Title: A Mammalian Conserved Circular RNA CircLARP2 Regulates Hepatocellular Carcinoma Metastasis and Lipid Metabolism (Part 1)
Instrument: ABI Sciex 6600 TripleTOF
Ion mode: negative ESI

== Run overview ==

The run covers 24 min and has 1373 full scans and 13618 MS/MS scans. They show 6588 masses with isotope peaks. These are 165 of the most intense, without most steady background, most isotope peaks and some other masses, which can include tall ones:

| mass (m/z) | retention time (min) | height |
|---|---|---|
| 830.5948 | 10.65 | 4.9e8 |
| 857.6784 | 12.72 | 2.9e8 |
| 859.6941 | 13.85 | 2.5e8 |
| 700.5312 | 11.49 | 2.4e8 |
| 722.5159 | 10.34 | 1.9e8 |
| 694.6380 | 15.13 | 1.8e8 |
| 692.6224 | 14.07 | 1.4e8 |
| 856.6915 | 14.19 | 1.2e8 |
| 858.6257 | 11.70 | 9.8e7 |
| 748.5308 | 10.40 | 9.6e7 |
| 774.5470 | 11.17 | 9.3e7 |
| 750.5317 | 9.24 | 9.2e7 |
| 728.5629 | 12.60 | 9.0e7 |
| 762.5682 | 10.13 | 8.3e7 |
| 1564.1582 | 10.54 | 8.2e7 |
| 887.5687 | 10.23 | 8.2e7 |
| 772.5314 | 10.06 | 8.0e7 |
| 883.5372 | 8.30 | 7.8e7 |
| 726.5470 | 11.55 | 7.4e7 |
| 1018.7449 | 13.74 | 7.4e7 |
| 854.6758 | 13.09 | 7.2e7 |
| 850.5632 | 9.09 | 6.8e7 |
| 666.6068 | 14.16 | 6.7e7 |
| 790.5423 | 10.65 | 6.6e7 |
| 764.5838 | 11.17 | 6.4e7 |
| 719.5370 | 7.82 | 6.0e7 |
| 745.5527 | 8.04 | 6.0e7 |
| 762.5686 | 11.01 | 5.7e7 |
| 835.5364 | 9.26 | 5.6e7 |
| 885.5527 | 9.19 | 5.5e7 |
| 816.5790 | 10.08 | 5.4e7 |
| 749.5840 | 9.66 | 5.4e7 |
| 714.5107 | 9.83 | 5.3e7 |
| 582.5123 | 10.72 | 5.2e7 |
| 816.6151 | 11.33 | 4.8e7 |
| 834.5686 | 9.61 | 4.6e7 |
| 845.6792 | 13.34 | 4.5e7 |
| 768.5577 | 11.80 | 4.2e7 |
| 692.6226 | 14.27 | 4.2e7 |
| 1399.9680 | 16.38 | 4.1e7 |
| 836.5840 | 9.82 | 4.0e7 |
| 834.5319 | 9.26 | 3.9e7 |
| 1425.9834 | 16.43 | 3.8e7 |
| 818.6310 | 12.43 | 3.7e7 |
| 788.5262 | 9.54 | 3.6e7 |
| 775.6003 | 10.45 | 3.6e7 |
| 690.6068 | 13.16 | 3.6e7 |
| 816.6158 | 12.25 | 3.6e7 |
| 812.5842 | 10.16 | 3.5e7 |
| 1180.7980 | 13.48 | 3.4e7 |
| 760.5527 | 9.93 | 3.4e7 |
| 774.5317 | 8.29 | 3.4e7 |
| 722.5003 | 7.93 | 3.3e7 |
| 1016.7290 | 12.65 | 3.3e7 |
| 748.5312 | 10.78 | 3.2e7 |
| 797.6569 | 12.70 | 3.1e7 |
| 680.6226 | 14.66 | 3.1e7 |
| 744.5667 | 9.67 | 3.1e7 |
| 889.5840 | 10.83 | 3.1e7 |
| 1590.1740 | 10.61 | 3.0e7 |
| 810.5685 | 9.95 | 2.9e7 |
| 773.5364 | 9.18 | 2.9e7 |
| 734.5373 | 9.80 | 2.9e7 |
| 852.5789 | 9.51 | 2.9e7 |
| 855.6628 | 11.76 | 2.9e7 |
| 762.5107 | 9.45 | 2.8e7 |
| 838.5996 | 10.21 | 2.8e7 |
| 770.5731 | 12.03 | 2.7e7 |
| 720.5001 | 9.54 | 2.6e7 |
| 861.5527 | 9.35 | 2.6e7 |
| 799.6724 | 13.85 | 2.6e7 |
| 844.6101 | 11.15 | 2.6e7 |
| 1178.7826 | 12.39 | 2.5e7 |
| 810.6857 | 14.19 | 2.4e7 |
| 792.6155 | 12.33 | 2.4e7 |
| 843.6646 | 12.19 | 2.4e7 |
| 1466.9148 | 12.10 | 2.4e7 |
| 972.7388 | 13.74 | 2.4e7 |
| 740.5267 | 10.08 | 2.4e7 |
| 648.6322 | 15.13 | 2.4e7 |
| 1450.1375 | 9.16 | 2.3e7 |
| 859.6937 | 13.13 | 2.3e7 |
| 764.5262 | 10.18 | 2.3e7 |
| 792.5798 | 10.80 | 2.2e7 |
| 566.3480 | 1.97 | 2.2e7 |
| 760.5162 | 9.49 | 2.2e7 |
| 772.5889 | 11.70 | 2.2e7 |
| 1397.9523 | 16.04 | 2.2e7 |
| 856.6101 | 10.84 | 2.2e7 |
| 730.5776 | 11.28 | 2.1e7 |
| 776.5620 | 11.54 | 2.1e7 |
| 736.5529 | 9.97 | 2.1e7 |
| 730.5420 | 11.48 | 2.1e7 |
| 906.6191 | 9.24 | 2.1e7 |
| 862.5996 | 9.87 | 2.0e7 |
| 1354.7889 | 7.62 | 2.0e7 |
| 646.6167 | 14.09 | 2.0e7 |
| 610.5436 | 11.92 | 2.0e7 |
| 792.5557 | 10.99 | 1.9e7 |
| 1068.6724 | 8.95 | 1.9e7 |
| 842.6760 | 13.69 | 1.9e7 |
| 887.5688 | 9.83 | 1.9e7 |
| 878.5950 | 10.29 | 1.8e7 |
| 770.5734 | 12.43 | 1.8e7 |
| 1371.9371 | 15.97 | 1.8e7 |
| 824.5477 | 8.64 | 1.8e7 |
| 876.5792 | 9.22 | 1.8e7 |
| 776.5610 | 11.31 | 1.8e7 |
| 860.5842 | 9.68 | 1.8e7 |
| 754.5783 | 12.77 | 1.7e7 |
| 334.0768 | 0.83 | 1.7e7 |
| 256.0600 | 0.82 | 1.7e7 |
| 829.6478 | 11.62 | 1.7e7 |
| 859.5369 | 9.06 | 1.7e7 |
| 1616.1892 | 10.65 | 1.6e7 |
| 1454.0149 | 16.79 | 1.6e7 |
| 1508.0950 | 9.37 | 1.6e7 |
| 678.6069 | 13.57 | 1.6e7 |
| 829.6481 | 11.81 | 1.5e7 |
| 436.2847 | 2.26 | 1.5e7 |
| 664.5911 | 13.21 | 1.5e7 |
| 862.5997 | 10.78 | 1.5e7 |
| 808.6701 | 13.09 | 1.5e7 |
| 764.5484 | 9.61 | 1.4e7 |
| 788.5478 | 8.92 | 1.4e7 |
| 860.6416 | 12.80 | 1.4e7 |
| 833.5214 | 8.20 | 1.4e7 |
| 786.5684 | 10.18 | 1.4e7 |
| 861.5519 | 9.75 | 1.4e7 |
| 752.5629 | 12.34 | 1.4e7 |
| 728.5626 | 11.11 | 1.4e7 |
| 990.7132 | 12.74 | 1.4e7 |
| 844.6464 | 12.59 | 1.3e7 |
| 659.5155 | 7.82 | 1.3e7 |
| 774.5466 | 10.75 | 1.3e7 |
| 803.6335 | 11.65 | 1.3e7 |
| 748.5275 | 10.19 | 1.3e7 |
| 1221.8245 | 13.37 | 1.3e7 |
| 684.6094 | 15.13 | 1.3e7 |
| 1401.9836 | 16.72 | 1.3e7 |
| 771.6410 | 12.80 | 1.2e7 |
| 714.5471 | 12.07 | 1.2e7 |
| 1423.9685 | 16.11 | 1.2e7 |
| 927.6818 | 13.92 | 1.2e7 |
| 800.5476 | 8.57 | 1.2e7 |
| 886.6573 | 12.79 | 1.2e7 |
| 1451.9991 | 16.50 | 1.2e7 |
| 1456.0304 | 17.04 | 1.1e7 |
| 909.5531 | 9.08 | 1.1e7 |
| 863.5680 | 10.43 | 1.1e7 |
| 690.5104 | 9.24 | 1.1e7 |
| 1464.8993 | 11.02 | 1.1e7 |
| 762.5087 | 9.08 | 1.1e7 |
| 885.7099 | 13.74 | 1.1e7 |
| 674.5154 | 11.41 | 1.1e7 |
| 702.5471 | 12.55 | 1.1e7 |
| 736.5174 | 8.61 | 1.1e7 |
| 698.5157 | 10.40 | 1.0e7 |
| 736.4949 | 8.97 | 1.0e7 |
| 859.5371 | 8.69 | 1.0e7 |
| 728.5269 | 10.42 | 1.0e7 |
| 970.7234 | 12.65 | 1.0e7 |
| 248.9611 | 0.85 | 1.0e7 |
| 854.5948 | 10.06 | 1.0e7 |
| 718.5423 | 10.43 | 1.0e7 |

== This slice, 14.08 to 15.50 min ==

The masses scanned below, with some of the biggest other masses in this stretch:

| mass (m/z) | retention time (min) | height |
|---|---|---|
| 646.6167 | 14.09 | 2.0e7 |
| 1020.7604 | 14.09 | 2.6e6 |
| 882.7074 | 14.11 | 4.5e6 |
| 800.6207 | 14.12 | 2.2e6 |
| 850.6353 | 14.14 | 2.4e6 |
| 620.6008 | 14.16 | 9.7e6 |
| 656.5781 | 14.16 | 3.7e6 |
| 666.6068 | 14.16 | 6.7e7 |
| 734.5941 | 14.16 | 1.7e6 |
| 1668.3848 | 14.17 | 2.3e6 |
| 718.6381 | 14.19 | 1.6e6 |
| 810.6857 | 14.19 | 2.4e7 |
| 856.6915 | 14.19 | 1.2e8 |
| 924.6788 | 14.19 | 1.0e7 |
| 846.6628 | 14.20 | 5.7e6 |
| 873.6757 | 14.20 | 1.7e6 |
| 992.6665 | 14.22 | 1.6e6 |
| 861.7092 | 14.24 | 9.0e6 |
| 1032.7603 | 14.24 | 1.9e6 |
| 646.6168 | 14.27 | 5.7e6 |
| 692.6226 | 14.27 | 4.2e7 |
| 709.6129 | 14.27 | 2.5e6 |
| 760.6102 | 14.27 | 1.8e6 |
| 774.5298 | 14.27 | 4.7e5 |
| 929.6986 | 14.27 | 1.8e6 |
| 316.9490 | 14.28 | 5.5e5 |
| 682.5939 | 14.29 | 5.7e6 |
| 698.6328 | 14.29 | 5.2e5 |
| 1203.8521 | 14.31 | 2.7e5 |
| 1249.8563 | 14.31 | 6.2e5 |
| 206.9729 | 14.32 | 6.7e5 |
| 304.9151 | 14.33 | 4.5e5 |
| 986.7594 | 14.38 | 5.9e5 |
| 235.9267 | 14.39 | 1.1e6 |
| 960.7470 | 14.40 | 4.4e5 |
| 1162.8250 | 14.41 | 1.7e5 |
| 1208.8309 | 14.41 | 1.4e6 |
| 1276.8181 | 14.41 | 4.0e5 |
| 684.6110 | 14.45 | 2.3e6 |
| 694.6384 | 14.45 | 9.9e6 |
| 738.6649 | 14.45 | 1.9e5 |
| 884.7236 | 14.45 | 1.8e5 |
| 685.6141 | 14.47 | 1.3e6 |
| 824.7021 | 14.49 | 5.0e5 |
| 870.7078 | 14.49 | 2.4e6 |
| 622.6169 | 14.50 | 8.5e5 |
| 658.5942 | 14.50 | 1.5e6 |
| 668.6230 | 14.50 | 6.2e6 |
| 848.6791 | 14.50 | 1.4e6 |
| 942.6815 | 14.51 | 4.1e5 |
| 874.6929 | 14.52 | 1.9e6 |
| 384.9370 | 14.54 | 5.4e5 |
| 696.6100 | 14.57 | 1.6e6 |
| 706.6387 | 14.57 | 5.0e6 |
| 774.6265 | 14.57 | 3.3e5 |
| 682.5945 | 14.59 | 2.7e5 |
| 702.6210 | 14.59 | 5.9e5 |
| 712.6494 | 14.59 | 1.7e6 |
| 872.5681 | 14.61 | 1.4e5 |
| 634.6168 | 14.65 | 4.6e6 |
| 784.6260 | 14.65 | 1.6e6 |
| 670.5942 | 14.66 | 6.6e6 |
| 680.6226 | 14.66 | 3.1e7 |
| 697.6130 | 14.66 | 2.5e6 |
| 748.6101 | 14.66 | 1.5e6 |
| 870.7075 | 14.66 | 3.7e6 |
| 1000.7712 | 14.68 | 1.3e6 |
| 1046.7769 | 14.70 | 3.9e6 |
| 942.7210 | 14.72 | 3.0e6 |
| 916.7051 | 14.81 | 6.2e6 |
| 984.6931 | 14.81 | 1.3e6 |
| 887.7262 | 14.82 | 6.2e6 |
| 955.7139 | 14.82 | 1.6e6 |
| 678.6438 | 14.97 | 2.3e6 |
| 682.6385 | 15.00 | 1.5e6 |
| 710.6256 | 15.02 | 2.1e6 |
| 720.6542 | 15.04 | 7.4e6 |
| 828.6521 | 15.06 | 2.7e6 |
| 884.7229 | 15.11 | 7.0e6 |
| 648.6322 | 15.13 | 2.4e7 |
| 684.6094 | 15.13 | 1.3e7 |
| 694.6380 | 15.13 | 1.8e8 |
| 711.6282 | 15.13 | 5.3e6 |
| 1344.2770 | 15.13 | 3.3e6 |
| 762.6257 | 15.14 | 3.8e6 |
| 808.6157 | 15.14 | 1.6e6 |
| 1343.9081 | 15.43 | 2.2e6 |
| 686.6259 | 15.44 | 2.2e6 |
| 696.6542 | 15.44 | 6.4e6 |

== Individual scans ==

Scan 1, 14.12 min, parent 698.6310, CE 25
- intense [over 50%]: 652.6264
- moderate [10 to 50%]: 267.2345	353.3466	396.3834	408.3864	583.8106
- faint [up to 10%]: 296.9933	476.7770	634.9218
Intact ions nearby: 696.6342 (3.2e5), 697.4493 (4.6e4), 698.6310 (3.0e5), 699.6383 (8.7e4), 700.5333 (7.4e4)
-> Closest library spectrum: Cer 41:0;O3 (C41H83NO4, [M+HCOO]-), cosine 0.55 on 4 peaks; too weak to name it. Formula candidates: C42H84NO6- 0.57. Assuming C42H84NO6-: assigned ions: 652.6264 C41H82NO4-, 408.3864 C26H50NO2-, 267.2345 C17H31O2-. Precursor loses CH2O2 to 652.6264.

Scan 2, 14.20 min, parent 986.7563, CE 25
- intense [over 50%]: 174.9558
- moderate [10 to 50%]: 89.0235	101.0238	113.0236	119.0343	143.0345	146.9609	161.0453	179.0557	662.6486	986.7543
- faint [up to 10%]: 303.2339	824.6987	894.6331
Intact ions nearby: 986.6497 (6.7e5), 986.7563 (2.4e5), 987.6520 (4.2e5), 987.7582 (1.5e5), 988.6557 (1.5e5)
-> Best ion formula, uncertain: C55H104NO13-. The spectrum may be mixed.

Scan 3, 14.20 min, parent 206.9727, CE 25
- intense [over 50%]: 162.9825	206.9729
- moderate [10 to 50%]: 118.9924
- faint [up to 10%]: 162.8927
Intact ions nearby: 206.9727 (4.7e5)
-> Reads as inorganic or metal-containing ion.

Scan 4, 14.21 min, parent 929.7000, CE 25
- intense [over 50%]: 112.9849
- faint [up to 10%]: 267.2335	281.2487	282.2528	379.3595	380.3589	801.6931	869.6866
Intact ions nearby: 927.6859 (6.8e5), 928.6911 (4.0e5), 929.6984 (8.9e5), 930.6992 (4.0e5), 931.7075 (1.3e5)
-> Best ion formula, uncertain: C49H99N2NaO10P-. This ion alone may not settle the call.

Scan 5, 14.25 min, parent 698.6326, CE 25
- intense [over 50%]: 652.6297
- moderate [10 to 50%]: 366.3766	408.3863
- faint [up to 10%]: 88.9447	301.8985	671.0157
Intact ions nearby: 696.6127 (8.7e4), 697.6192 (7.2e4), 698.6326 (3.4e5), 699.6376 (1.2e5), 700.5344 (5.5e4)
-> Ion formula C42H84NO6-; adduct and structure open.

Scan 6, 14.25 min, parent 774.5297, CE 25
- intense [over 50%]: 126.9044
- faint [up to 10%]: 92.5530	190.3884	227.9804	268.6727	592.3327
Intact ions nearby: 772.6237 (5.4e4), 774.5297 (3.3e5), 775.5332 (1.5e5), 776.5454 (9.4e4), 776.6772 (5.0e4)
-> Best ion formula, uncertain: C41H77NO10P-. A better scan would help confirm this. Some main peaks are unassigned, so the spectrum may be mixed.

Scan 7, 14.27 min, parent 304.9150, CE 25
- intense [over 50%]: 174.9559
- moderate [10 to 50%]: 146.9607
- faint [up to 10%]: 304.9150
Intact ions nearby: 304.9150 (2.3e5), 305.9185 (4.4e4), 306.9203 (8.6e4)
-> Reads as inorganic or metal-containing ion.

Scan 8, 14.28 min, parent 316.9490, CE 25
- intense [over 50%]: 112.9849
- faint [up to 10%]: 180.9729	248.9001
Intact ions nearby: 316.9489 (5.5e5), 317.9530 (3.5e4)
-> Reads as inorganic or metal-containing ion.

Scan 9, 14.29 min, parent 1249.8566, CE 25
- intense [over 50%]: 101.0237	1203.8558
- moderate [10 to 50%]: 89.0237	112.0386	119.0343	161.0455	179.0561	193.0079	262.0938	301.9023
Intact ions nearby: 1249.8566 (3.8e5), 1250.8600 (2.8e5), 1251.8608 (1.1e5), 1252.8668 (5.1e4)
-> Best ion formula, uncertain: C65H121N2O20-.

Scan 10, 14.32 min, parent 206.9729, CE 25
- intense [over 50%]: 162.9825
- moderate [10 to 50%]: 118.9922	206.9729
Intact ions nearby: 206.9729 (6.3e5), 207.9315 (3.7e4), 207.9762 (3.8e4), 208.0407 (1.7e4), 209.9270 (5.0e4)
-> Reads as inorganic or metal-containing ion.

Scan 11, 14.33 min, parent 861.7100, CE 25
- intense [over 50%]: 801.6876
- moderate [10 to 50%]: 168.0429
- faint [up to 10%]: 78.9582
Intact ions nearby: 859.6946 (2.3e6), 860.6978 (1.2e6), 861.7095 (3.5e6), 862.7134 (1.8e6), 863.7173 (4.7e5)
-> Lipid SM 42:0;O2 (C47H97N2O6P, [M+HCOO]-); chains and positions are not fixed.
Fragment ions: 801.6876: C46H94N2O6P- (loss of C2H4O2); 168.0429: C4H11NO4P-

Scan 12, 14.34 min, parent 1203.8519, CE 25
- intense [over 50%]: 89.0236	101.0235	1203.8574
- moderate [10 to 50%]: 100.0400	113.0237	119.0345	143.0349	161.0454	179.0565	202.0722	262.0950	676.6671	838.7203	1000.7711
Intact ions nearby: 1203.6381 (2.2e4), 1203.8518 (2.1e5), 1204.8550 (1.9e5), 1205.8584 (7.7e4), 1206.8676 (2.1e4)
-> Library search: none. Formula: undetermined. Precursor loses C8H13NO5 to 1000.7711.

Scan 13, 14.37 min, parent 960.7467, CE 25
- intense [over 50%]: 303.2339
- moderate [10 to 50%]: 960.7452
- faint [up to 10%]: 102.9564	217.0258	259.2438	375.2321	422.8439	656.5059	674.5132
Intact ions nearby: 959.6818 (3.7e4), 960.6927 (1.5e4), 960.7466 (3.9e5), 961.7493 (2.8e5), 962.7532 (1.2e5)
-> Tentatively CCCCCC=CCC=CCC=CCC=CCCCC(=O)OC(COC=CCCCCCCCCCCCCCCCCCC)COP(=O)(O)OCCNC(=O)CCCCCCCCCCC or a related isomer (C57H104NO8P, [M-H]-). Class: Glycerophospholipids.
Fragment ions: 960.7452: C57H103NO8P- (precursor); 674.5132: C37H73NO7P-; 656.5059: C37H71NO6P-; 303.2339: C20H31O2-; 259.2438: C19H31-

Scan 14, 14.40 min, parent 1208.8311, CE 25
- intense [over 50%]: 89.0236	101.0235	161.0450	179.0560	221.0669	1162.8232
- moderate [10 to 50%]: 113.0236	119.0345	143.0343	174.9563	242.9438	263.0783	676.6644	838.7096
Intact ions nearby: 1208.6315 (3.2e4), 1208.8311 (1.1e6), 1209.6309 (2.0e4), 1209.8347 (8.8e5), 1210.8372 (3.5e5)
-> Best ion formula, uncertain: C63H118NO20-. A better scan would help confirm this.
Fragment ions: 1162.8232: C62H116NO18- (loss of CH2O2); 263.0783: C10H15O8-; 221.0669: C8H13O7-; 179.0560: C6H11O6-; 161.0450: C6H9O5-; 119.0345: C4H7O4-

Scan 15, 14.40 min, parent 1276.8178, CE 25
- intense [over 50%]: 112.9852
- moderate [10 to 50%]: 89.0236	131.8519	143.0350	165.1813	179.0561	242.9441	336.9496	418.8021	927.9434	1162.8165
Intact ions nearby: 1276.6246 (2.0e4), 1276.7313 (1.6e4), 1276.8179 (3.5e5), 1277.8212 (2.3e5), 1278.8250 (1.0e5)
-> Comes out with scan 14, and the two masses fit one molecule, C62H117NO18, as [M+HCOO]- there and [M+HCOO+HCOONa]- here. So this ion is probably C64H119NNaO22-.

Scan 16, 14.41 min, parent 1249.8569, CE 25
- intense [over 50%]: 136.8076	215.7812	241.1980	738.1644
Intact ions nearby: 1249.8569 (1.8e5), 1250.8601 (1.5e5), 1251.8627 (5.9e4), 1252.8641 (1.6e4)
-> Best ion formula, uncertain: C65H121N2O20-. A better scan would help confirm this. Some main peaks are unassigned, so the spectrum may be mixed.

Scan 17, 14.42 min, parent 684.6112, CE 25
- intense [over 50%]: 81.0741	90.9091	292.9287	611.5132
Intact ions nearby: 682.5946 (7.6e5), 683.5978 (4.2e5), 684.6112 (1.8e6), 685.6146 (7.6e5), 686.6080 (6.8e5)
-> Reads as inorganic or metal-containing ion.

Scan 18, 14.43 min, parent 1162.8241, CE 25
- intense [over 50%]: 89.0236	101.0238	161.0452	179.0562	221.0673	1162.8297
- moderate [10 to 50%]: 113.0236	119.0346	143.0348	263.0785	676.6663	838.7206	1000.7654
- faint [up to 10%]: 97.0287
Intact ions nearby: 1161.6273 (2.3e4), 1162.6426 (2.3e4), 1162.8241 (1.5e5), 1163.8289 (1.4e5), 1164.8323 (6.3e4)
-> Comes out with scan 14, and together they fit one molecule, C62H117NO18, as [M+HCOO]- there and [M-H]- here. So this ion is probably C62H116NO18-.
Fragment ions: 1162.8297: C62H116NO18- (precursor); 263.0785: C10H15O8-; 221.0673: C8H13O7-; 179.0562: C6H11O6-; 161.0452: C6H9O5-; 143.0348: C6H7O4-; 119.0346: C4H7O4-; 101.0238: C4H5O3-

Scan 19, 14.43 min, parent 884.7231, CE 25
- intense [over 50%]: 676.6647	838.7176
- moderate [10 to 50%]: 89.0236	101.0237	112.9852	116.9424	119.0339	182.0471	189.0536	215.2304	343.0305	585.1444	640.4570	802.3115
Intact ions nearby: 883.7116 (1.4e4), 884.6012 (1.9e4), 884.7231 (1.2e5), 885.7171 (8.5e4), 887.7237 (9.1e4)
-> Best ion formula, uncertain: C51H98NO10-.

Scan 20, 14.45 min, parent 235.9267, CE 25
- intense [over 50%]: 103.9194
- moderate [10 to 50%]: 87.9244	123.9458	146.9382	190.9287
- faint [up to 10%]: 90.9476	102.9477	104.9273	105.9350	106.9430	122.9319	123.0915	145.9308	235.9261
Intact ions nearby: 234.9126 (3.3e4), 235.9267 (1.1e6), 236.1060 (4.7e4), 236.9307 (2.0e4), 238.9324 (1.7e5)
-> Reads as inorganic or metal-containing ion.

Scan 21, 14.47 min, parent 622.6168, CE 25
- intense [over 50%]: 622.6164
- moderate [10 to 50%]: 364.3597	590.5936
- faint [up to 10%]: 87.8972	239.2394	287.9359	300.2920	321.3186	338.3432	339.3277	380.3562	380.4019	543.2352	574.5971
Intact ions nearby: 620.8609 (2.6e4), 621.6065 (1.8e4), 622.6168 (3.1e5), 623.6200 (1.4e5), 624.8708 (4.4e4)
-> Tentatively the lipid Cer 40:0;O2 (C40H81NO3, [M-H]-).
Fragment ions: 622.6164: C40H80NO3- (precursor); 364.3597: C24H46NO-; 339.3277: C22H43O2-; 338.3432: C22H44NO-; 300.2920: C18H38NO2-; 239.2394: C16H31O-

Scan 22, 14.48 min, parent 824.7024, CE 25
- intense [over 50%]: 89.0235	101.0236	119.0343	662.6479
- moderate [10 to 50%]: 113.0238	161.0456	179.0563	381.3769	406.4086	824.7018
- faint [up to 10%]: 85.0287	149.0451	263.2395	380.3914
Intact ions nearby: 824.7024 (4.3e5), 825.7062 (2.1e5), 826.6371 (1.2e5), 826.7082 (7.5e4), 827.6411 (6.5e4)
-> Ion C49H94NO8-, likely [M-H]- of C49H95NO8; structure open.

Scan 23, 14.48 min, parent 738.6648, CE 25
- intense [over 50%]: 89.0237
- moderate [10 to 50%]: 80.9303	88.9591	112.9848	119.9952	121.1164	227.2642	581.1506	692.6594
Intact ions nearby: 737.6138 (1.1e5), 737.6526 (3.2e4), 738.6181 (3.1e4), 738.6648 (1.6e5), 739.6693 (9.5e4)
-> Ion formula C45H88NO6-; adduct and structure open. A better scan would help confirm this.

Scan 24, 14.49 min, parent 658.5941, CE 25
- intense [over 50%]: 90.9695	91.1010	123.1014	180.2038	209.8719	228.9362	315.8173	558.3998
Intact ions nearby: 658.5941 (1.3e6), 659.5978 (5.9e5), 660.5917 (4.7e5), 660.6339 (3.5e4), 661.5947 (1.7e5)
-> Comes out with scan 21, and the two masses fit one molecule, C40H81NO3, as [M-H]- there and [M+Cl]- here. So this ion is probably C40H81ClNO3-.

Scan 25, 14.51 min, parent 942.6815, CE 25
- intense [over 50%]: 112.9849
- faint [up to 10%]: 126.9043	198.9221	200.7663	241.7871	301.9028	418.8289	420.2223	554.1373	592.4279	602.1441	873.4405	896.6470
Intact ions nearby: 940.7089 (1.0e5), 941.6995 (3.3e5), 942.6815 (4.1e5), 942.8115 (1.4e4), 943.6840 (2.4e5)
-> Best ion formula, uncertain: C50H98NNaO11P-. This ion alone may not settle the call.

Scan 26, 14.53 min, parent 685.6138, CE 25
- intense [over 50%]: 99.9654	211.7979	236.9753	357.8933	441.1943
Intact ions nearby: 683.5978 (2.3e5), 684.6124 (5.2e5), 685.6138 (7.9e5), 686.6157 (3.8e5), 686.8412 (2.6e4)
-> Reads as inorganic or metal-containing ion.

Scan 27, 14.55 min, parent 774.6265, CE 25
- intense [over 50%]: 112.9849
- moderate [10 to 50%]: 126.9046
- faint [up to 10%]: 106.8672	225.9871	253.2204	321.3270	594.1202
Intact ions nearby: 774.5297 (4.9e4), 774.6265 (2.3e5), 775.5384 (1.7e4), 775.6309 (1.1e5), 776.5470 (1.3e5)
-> Best ion formula, uncertain: C45H85NNaO7-. This ion alone may not settle the call.

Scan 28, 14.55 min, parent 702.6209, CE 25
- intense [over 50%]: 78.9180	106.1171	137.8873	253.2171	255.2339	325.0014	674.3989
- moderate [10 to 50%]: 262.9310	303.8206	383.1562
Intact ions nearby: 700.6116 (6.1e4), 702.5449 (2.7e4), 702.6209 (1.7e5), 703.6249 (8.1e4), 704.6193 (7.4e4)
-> Best ion formula, uncertain: C42H85ClNO4-. This ion alone may not settle the call. Some main peaks are unassigned, so the spectrum may be mixed.

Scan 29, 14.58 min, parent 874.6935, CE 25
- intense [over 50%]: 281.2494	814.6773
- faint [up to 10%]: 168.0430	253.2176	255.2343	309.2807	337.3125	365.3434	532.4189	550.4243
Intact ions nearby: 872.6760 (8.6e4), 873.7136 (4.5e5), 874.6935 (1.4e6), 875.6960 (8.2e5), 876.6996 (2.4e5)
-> Tentatively the lipid PC O-40:1 (C48H96NO7P, [M+HCOO]-).
Fragment ions: 550.4243: C29H61NO6P-; 365.3434: C24H45O2-; 337.3125: C22H41O2-; 281.2494: C18H33O2-; 168.0430: C4H11NO4P-

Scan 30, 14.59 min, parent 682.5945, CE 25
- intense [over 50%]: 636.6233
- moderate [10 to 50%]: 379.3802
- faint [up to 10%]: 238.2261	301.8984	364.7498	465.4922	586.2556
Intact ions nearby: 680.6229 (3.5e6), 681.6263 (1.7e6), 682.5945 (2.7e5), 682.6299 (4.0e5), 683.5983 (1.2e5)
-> Best ion formula, uncertain: C42H81ClNO3-. This ion alone may not settle the call. Some main peaks are unassigned, so the spectrum may be mixed. The spectrum may be mixed.

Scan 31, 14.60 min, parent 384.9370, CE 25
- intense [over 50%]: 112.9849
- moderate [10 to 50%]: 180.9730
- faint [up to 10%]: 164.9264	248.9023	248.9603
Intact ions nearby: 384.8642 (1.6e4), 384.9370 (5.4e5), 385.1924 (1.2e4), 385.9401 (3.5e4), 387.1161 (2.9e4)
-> Probably not a sample metabolite as such: salt cluster ion, C6O6F9Na2-.

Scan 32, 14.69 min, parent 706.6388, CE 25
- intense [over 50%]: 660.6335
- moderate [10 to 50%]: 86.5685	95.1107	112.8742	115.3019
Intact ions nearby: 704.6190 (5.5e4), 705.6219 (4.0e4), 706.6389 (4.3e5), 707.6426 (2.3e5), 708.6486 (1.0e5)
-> Best ion formula, uncertain: C44H84NO5-.
Fragment ions: 660.6335: C43H82NO3- (loss of CH2O2)

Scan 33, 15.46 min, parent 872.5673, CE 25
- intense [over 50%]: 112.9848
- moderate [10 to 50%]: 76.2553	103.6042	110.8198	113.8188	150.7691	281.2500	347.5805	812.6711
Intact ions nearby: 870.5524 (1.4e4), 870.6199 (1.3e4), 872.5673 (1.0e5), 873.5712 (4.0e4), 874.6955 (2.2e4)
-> Best ion formula, uncertain: C46H83NO12P-. A better scan would help confirm this. Some main peaks are unassigned, so the spectrum may be mixed.

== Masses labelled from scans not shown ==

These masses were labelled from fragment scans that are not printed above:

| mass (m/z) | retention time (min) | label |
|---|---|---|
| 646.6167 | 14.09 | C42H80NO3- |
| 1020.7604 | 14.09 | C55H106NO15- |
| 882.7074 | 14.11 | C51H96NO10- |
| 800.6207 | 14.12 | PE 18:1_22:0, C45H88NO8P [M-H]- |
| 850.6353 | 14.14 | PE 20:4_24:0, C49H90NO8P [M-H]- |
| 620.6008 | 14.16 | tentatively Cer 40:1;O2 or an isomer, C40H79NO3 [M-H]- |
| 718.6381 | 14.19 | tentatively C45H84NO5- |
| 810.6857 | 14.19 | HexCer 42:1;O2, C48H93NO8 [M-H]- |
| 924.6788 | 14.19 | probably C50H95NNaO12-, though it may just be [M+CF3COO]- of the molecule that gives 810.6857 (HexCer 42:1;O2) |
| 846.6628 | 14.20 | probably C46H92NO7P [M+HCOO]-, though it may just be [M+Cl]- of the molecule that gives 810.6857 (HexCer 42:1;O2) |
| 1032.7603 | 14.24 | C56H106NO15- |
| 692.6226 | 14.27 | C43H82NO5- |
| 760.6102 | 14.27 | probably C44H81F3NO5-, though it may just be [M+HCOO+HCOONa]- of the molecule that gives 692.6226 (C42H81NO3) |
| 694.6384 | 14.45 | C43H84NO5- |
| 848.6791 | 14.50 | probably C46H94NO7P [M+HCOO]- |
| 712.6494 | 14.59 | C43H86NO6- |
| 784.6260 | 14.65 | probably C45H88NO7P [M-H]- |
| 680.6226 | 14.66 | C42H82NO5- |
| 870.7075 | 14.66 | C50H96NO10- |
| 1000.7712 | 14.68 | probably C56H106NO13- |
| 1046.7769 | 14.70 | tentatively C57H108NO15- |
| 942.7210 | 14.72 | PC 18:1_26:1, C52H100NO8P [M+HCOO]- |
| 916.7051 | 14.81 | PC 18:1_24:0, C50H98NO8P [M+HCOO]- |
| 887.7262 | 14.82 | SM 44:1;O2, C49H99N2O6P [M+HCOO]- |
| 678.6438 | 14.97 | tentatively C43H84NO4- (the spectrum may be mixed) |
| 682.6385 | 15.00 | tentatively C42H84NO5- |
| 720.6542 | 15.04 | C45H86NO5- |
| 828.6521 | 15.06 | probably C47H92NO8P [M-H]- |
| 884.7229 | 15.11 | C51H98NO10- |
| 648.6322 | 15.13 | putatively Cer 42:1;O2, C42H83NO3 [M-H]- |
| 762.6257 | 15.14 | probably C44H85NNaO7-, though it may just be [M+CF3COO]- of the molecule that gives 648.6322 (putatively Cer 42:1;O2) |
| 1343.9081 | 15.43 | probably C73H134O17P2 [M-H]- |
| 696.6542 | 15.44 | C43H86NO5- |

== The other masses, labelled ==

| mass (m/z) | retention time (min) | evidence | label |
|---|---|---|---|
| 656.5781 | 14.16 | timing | probably [M+Cl]- of the molecule that gives 620.6008 (tentatively Cer 40:1;O2 or an isomer) |
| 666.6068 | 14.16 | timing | probably [M+HCOO]- of the molecule that gives 620.6008 (tentatively Cer 40:1;O2 or an isomer) |
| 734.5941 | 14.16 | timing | probably [M+CF3COO]- of the molecule that gives 620.6008 (tentatively Cer 40:1;O2 or an isomer) |
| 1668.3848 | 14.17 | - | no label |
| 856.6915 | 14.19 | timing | probably [M+HCOO]- of the molecule that gives 810.6857 (HexCer 42:1;O2) |
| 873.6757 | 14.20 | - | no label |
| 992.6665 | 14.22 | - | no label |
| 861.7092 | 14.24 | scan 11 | SM 42:0;O2, C47H97N2O6P [M+HCOO]- |
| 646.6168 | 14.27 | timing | probably [M-H]- of the molecule that gives 692.6226 (C42H81NO3) |
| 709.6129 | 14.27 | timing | probably [M+NO3]- of the molecule that gives 692.6226 (C42H81NO3) |
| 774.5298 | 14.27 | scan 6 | tentatively C41H77NO10P- (the spectrum may be mixed) |
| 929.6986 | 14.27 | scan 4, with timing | probably [M+HCOO+HCOONa]- of the molecule that gives 861.7092 (SM 42:0;O2) |
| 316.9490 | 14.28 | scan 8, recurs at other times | probably an inorganic or metal-containing ion (perhaps background, or a peak's tail) |
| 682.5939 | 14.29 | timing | probably [M+Cl]- of the molecule that gives 692.6226 (C42H81NO3) |
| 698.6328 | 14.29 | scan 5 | probably C42H84NO6- |
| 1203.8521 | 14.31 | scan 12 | no label |
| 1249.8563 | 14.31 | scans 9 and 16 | tentatively C65H121N2O20- |
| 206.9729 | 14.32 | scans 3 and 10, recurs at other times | probably an inorganic or metal-containing ion (perhaps background, or a peak's tail) |
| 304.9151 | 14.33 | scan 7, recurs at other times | probably an inorganic or metal-containing ion (perhaps background, or a peak's tail) |
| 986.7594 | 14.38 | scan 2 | tentatively C55H104NO13- (the spectrum may be mixed) |
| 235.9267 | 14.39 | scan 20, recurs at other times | probably an inorganic or metal-containing ion (perhaps background, or a peak's tail) |
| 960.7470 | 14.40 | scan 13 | tentatively CCCCCC=CCC=CCC=CCC=CCCCC(=O)OC(COC=CCCCCCCCCCCCCCCCCCC)COP(=O)(O)OCCNC(=O)CCCCCCCCCCC or an isomer, C57H104NO8P [M-H]- |
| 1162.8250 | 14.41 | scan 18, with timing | probably [M-H]- of the molecule that gives 1208.8309 (tentatively C62H117NO18) |
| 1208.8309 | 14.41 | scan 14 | tentatively C63H118NO20-, which with 1162.8250 and 1276.8181 fits [M+HCOO]- of C62H117NO18 |
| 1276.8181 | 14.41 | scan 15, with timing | probably [M+HCOO+HCOONa]- of the molecule that gives 1208.8309 (tentatively C62H117NO18) |
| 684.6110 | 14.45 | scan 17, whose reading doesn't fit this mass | no label |
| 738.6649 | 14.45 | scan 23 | probably C45H88NO6- |
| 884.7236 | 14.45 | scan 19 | tentatively C51H98NO10- |
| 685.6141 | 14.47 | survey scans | probably an isotope peak of 684.6110 |
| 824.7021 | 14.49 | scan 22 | probably C49H95NO8 [M-H]- |
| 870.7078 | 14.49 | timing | probably [M+HCOO]- of the molecule that gives 824.7021 (C49H95NO8) |
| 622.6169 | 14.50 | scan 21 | tentatively Cer 40:0;O2, C40H81NO3 [M-H]- |
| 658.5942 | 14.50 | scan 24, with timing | probably [M+Cl]- of the molecule that gives 622.6169 (tentatively Cer 40:0;O2) |
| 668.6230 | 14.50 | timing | probably [M+HCOO]- of the molecule that gives 622.6169 (tentatively Cer 40:0;O2) |
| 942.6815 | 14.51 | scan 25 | tentatively C50H98NNaO11P- |
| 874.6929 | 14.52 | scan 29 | tentatively PC O-40:1, C48H96NO7P [M+HCOO]- |
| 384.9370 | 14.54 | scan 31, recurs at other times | probably a salt cluster ion (perhaps background, or a peak's tail) |
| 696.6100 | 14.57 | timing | probably [M+Cl]- of the molecule that gives 706.6387 (tentatively C43H83NO3) |
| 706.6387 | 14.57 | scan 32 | tentatively C44H84NO5-, which with 696.6100 and 774.6265 fits [M+HCOO]- of C43H83NO3 |
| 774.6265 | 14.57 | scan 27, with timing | probably [M+HCOO+HCOONa]- of the molecule that gives 706.6387 (tentatively C43H83NO3) |
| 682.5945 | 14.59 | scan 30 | tentatively C42H81ClNO3- (the spectrum may be mixed) |
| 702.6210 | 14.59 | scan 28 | tentatively C42H85ClNO4- (the spectrum may be mixed) |
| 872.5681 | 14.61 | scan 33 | tentatively C46H83NO12P- (the spectrum may be mixed) |
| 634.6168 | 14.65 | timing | probably [M-H]- of the molecule that gives 680.6226 (C41H81NO3) |
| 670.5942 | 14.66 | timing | probably [M+Cl]- of the molecule that gives 680.6226 (C41H81NO3) |
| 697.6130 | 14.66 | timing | probably [M+NO3]- of the molecule that gives 680.6226 (C41H81NO3) |
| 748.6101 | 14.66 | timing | probably [M+HCOO+HCOONa]- of the molecule that gives 680.6226 (C41H81NO3) |
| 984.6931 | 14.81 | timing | probably [M+HCOO+HCOONa]- of the molecule that gives 916.7051 (PC 18:1_24:0) |
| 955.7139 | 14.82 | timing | probably [M+HCOO+HCOONa]- of the molecule that gives 887.7262 (SM 44:1;O2) |
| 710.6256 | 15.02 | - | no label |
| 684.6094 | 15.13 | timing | probably [M+Cl]- of the molecule that gives 648.6322 (putatively Cer 42:1;O2) |
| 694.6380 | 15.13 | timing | probably [M+HCOO]- of the molecule that gives 648.6322 (putatively Cer 42:1;O2) |
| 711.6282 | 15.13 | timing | probably [M+NO3]- of the molecule that gives 648.6322 (putatively Cer 42:1;O2) |
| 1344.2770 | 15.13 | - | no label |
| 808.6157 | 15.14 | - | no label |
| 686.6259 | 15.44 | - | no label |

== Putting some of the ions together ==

- At 14.16 min, 4 masses probably come from one molecule, tentatively Cer 40:1;O2 or an isomer (C40H79NO3): 620.6008 [M-H]-, 666.6068 [M+HCOO]-, 656.5781 [M+Cl]- and 734.5941 [M+CF3COO]-.
- At 14.19 min, 2 masses probably come from one molecule, HexCer 42:1;O2 (C48H93NO8): 810.6857 [M-H]- and 856.6915 [M+HCOO]-.
- At 14.24 min, 2 masses probably come from one molecule, SM 42:0;O2 (C47H97N2O6P): 861.7092 [M+HCOO]- and 929.6986 [M+HCOO+HCOONa]-.
- At 14.27 min, 4 masses probably come from one molecule, C42H81NO3: 692.6226 [M+HCOO]-, 646.6168 [M-H]-, 682.5939 [M+Cl]- and 709.6129 [M+NO3]-.
- At 14.41 min, 3 masses probably come from one molecule, C62H117NO18: 1208.8309 [M+HCOO]-, 1162.8250 [M-H]- and 1276.8181 [M+HCOO+HCOONa]-.
- At 14.49 min, 2 masses probably come from one molecule, C49H95NO8: 824.7021 [M-H]- and 870.7078 [M+HCOO]-.
- At 14.50 min, 3 masses probably come from one molecule, tentatively Cer 40:0;O2 (C40H81NO3): 622.6169 [M-H]-, 668.6230 [M+HCOO]- and 658.5942 [M+Cl]-.
- At 14.57 min, 3 masses probably come from one molecule, C43H83NO3: 706.6387 [M+HCOO]-, 696.6100 [M+Cl]- and 774.6265 [M+HCOO+HCOONa]-.
- At 14.66 min, 5 masses probably come from one molecule, C41H81NO3: 680.6226 [M+HCOO]-, 634.6168 [M-H]-, 670.5942 [M+Cl]-, 697.6130 [M+NO3]- and 748.6101 [M+HCOO+HCOONa]-.
- At 14.81 min, 2 masses probably come from one molecule, PC 18:1_24:0 (C50H98NO8P): 916.7051 [M+HCOO]- and 984.6931 [M+HCOO+HCOONa]-.
- At 14.82 min, 2 masses probably come from one molecule, SM 44:1;O2 (C49H99N2O6P): 887.7262 [M+HCOO]- and 955.7139 [M+HCOO+HCOONa]-.
- At 15.13 min, 4 masses probably come from one molecule, putatively Cer 42:1;O2 (C42H83NO3): 648.6322 [M-H]-, 694.6380 [M+HCOO]-, 684.6094 [M+Cl]- and 711.6282 [M+NO3]-.